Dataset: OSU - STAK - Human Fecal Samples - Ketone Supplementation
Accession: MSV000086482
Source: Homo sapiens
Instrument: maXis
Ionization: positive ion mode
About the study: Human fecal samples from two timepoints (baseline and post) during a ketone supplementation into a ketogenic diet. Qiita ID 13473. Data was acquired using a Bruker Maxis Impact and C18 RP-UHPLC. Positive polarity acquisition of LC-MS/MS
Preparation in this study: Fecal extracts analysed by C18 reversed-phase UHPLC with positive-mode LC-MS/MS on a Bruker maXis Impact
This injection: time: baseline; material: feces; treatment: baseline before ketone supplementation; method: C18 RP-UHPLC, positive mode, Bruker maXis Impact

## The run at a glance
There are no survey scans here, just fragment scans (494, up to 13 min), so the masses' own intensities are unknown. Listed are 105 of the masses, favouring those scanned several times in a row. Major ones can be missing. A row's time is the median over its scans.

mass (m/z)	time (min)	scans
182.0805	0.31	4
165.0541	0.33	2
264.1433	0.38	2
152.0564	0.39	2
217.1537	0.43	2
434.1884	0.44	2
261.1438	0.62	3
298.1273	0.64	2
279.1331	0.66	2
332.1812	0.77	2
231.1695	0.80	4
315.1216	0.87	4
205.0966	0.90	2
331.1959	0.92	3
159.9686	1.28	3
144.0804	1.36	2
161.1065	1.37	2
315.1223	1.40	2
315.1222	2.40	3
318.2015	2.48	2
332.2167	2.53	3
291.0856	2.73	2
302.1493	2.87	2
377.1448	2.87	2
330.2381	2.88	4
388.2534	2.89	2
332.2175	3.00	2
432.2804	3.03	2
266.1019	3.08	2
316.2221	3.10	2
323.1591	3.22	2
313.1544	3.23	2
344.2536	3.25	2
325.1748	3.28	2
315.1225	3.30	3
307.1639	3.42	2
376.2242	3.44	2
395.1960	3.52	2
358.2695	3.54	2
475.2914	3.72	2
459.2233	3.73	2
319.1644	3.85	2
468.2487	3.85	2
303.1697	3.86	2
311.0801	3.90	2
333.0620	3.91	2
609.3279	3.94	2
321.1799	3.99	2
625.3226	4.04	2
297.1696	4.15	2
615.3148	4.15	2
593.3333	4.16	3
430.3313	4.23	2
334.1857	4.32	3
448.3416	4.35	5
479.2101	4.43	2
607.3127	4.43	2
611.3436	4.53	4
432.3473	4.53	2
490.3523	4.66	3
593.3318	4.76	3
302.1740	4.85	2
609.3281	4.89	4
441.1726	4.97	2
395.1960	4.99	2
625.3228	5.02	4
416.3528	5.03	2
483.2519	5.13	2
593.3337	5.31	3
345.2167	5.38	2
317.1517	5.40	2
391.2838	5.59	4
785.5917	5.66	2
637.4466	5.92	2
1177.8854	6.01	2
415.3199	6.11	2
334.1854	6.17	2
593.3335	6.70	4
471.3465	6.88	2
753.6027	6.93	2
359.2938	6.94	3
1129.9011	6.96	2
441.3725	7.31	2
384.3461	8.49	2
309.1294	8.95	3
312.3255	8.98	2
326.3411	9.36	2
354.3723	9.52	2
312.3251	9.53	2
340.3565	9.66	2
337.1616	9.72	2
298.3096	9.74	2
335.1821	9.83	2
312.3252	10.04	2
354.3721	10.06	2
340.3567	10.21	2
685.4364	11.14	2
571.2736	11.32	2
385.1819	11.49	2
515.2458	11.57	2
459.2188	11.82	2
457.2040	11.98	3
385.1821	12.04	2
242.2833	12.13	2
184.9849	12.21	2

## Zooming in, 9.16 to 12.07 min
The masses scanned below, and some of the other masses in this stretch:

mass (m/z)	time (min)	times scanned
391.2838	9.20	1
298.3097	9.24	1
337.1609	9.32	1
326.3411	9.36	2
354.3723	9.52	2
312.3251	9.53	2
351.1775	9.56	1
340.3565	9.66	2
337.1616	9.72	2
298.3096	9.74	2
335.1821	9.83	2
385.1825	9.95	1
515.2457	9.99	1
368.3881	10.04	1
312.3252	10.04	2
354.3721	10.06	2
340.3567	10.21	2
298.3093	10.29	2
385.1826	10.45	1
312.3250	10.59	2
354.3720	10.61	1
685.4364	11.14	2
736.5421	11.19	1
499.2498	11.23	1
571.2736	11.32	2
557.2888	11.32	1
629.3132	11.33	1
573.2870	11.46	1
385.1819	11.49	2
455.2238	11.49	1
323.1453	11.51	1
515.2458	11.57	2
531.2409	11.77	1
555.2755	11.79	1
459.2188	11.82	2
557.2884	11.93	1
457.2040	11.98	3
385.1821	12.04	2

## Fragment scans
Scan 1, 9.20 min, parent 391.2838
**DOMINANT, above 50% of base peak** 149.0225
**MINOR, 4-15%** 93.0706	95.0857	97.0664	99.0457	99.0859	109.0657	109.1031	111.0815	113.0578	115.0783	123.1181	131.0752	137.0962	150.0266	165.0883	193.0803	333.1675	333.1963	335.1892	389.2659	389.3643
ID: [M+H]+ of C24H38O4; a weak lead is Dioctyl Phthalate, CCCCCCCCOC(=O)c1ccccc1C(=O)OCCCCCCCC or something close to it.
Assigned peaks:
  93.0706 C7H9+
  95.0857 C7H11+
  137.0962 C9H13O+
  149.0225 C8H5O3+

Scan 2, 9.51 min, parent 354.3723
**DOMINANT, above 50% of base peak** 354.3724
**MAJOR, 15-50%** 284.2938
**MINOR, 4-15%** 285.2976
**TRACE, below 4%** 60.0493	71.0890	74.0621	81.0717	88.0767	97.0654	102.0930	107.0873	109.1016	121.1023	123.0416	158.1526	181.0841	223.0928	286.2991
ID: [M+H]+ of C23H47NO; probably amylamine-C18:0, CCCCCCCCCCCCCCCCCC(=O)NCCCCC or a near isomer. This scan alone may not settle the call.
Assigned peaks:
  284.2938 C18H38NO+ loss of C5H10
  354.3724 C23H48NO+ precursor
Chance of each structure for C23H47NO [M+H]+:
  amylamine-C18:0, CCCCCCCCCCCCCCCCCC(=O)NCCCCC, p=0.14
  N-(3-methylbutyl)octadecanamide, CCCCCCCCCCCCCCCCCC(=O)NCCC(C)C, p=0.10
  none of these, p=0.76

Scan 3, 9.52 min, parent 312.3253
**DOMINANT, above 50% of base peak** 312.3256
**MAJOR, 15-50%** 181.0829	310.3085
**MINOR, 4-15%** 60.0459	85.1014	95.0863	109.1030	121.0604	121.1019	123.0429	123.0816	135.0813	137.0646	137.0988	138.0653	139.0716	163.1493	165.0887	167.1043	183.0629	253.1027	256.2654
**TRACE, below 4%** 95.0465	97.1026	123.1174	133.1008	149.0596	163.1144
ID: Best ion formula, uncertain: C20H42NO+. This scan alone may not settle the call.

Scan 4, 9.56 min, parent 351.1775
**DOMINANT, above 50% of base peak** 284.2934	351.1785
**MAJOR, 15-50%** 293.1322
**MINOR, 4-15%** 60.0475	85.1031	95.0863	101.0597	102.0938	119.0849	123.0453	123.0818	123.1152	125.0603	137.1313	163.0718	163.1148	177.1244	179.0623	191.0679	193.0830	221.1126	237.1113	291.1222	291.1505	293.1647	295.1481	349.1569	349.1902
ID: Best ion formula, uncertain: C17H28NaO6+. This scan alone may not settle the call. Some main peaks are unassigned, so the spectrum may be mixed.

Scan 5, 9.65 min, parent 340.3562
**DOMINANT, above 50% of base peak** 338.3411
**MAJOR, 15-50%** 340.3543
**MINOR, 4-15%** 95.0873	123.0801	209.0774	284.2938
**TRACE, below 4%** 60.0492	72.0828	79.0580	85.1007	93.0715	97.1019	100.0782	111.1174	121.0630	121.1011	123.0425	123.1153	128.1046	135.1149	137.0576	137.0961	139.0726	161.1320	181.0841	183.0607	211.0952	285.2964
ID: Best ion formula, uncertain: C22H46NO+. This scan alone may not settle the call.

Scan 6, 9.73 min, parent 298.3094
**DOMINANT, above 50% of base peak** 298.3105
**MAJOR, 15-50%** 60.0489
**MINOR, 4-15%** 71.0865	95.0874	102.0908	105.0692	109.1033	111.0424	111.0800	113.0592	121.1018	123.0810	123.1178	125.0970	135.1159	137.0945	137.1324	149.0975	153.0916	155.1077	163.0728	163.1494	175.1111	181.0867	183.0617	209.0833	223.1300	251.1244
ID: Best ion formula, uncertain: C19H40NO+.

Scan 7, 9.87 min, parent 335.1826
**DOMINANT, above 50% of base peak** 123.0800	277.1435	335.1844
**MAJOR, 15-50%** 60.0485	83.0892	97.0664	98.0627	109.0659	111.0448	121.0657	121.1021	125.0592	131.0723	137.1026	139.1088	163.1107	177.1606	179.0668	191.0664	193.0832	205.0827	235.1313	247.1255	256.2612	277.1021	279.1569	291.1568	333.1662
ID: Best ion formula, uncertain: C19H27O5+. This scan alone may not settle the call.

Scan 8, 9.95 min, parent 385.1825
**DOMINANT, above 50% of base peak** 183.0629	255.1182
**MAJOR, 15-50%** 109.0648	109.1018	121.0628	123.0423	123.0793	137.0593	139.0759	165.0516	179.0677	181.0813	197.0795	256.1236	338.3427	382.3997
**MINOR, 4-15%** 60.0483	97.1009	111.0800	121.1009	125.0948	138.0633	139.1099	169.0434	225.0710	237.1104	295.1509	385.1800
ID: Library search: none. No confident formula. Low-mass fragments fit 121.1009 C9H13+, 111.0800 C7H11O+, 109.0648 C7H9O+, 97.1009 C7H13+.

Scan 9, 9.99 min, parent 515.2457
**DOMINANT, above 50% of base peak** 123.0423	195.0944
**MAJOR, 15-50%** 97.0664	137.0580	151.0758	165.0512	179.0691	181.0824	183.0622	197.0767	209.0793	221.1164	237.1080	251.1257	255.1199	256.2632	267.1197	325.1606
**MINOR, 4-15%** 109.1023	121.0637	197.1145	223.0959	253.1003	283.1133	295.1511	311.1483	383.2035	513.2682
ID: Best ion formula, uncertain: C21H35N6O9+. The call may need more than this one scan.
Assigned peaks:
  121.0637 C8H9O+
  123.0423 C5H5N3O+•
  137.0580 C6H7N3O+•
  151.0758 C9H11O2+
  179.0691 C10H11O3+
  197.0767 C5H13N2O6+
  197.1145 C7H13N6O+
  209.0793 C9H11N3O3+•
  221.1164 C13H17O3+
  223.0959 C12H15O4+
  251.1257 C12H17N3O3+•
  255.1199 C9H15N6O3+
  267.1197 C10H15N6O3+
  295.1511 C12H19N6O3+
  311.1483 C16H23O6+
  383.2035 C16H27N6O5+

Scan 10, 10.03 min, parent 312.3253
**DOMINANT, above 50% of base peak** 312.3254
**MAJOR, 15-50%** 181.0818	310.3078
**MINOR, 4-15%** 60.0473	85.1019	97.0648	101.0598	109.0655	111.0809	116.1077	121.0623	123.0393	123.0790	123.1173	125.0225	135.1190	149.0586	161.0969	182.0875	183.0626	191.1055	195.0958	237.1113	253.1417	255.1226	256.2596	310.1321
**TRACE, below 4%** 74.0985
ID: Best ion formula, uncertain: C20H42NO+. This scan alone may not settle the call.

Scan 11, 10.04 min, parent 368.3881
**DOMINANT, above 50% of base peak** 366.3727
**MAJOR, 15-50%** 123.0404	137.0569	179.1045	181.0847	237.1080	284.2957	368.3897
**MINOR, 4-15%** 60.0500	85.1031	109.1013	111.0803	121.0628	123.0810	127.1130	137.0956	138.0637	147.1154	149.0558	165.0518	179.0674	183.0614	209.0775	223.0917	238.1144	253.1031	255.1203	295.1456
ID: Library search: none. No confident formula. Low-mass fragments fit 137.0956 C9H13O+, 111.0803 C7H11O+, 109.1013 C8H13+.

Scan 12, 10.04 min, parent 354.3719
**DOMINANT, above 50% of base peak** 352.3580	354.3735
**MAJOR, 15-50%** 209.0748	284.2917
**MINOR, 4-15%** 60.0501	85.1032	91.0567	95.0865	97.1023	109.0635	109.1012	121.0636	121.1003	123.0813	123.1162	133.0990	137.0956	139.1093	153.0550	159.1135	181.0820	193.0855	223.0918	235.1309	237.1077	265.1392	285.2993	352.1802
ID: Composition C23H48NO+; not identified further. This scan alone may not settle the call.

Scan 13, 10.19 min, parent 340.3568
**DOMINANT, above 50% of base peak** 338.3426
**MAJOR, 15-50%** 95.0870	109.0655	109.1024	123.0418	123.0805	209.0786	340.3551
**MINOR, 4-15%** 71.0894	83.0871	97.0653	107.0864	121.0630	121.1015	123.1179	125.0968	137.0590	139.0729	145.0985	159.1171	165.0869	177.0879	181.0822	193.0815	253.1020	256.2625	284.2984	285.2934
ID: Composition C22H46NO+; not identified further. This scan alone may not settle the call.

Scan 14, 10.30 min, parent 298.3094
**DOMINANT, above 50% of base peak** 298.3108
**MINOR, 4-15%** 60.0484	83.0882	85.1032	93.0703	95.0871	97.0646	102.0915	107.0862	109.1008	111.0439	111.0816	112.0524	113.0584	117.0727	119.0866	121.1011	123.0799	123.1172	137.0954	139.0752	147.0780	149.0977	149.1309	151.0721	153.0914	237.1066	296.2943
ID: Composition C19H40NO+; not identified further.

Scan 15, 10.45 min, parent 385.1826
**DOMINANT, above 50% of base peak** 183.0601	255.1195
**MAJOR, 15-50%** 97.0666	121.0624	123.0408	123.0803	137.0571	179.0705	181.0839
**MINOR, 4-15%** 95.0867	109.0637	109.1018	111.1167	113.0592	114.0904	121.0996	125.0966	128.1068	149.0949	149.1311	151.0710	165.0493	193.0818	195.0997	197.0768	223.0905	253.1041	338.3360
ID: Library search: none. No confident formula. Low-mass fragments fit 128.1068 C7H14NO+, 123.0803 C8H11O+, 113.0592 C6H9O2+, 111.1167 C8H15+.

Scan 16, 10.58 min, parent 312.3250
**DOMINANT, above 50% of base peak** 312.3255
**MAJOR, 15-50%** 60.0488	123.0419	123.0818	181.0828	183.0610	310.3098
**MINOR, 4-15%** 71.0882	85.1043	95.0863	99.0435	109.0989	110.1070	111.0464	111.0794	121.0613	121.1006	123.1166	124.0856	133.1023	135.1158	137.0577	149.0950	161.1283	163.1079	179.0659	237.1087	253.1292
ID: Best ion formula, uncertain: C20H42NO+. This scan alone may not settle the call.

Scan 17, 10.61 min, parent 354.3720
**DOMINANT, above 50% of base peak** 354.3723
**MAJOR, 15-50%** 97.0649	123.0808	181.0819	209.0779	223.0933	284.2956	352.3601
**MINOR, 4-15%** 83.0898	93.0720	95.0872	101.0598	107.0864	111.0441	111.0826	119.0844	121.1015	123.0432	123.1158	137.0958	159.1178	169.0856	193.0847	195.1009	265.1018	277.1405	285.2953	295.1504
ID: Best ion formula, uncertain: C23H48NO+. The call may need more than this one scan.

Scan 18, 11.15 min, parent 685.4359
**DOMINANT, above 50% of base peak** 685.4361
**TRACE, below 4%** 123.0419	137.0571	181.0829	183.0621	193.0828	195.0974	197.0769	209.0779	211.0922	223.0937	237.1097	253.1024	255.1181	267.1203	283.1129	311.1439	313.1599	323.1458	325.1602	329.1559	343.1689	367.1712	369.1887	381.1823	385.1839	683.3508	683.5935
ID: Best ion formula, uncertain: C42H63NaO4P+. This ion alone may not settle the call.

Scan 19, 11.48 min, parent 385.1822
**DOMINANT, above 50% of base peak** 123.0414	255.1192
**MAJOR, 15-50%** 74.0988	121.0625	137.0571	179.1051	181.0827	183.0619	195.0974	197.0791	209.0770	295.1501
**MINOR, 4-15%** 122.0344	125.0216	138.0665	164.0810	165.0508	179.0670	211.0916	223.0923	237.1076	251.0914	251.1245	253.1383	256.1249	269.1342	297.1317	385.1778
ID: Best ion formula, uncertain: C17H30NaO8+.
Assigned peaks:
  121.0625 C6H10NaO+
  123.0414 C5H8NaO2+
  125.0216 C4H6NaO3+
  137.0571 C6H10NaO2+
  138.0665 C8H10O2+•
  179.0670 C8H12NaO3+
  181.0827 C8H14NaO3+
  183.0619 C7H12NaO4+
  209.0770 C9H14NaO4+
  251.1245 C12H20NaO4+
  255.1192 C11H20NaO5+
  295.1501 C14H24NaO5+ loss of C3H6O3
  297.1317 C15H21O6+

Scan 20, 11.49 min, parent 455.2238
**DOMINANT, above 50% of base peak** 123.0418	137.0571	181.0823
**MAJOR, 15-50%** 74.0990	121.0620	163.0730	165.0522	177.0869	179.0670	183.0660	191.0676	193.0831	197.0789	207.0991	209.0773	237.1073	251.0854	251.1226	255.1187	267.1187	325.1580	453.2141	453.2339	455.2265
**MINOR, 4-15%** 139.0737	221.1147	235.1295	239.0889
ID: Ion C21H36NaO9+, likely [M+Na]+ of C21H36O9; structure open.
Assigned peaks:
  121.0620 C6H10NaO+
  123.0418 C5H8NaO2+
  137.0571 C6H10NaO2+
  163.0730 C8H12NaO2+
  165.0522 C7H10NaO3+
  179.0670 C8H12NaO3+
  181.0823 C8H14NaO3+
  191.0676 C9H12NaO3+
  193.0831 C9H14NaO3+
  197.0789 C8H14NaO4+
  207.0991 C10H16NaO3+
  209.0773 C9H14NaO4+
  221.1147 C11H18NaO3+
  235.1295 C12H20NaO3+
  239.0889 C10H16NaO5+
  267.1187 C12H20NaO5+
  455.2265 C21H36NaO9+ precursor

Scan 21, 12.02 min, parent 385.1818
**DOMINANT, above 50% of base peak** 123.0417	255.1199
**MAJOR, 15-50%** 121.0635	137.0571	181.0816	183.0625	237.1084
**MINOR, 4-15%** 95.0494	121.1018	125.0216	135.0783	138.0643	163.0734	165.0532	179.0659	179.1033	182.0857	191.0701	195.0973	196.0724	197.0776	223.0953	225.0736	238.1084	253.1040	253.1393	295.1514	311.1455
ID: Best ion formula, uncertain: C17H30NaO8+.
Assigned peaks:
  95.0494 C6H7O+
  121.1018 C9H13+
  123.0417 C5H8NaO2+
  125.0216 C4H6NaO3+
  135.0783 C7H12NaO+
  137.0571 C6H10NaO2+
  163.0734 C8H12NaO2+
  179.1033 C9H16NaO2+
  183.0625 C7H12NaO4+
  191.0701 C11H11O3+
  197.0776 C8H14NaO4+
  225.0736 C9H14NaO5+
  237.1084 C11H18NaO4+
  253.1040 C11H18NaO5+
  255.1199 C11H20NaO5+
  295.1514 C14H24NaO5+ loss of C3H6O3
  311.1455 C14H24NaO6+ loss of C3H6O2

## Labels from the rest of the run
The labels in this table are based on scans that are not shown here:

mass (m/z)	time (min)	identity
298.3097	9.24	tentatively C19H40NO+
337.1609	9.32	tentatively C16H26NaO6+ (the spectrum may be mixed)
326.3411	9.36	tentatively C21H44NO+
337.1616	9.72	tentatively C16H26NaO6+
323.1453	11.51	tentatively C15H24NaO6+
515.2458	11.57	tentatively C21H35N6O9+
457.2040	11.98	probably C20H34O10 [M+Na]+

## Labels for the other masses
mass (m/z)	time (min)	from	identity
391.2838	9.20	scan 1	tentatively Dioctyl Phthalate or an isomer, C24H38O4 [M+H]+, usually a lab contaminant
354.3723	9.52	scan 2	likely amylamine-C18:0 or an isomer, C23H47NO [M+H]+
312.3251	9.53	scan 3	tentatively C20H42NO+
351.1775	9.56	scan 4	tentatively C17H28NaO6+ (the spectrum may be mixed)
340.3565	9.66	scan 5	tentatively C22H46NO+
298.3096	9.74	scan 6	tentatively C19H40NO+
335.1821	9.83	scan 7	tentatively C19H27O5+
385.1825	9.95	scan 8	not assigned
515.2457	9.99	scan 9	tentatively C21H35N6O9+
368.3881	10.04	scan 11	not assigned
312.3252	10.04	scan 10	tentatively C20H42NO+
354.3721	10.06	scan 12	probably C23H48NO+
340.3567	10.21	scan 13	probably C22H46NO+
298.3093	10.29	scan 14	probably C19H40NO+
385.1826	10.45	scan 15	not assigned
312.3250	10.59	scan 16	tentatively C20H42NO+
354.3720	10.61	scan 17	tentatively C23H48NO+
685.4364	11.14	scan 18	tentatively C42H63NaO4P+
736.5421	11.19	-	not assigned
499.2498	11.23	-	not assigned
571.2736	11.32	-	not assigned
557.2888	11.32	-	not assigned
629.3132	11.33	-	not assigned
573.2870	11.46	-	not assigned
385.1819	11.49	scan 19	tentatively C17H30NaO8+
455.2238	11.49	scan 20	probably C21H36O9 [M+Na]+
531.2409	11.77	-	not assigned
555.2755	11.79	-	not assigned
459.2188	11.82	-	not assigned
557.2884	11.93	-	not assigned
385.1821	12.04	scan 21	tentatively C17H30NaO8+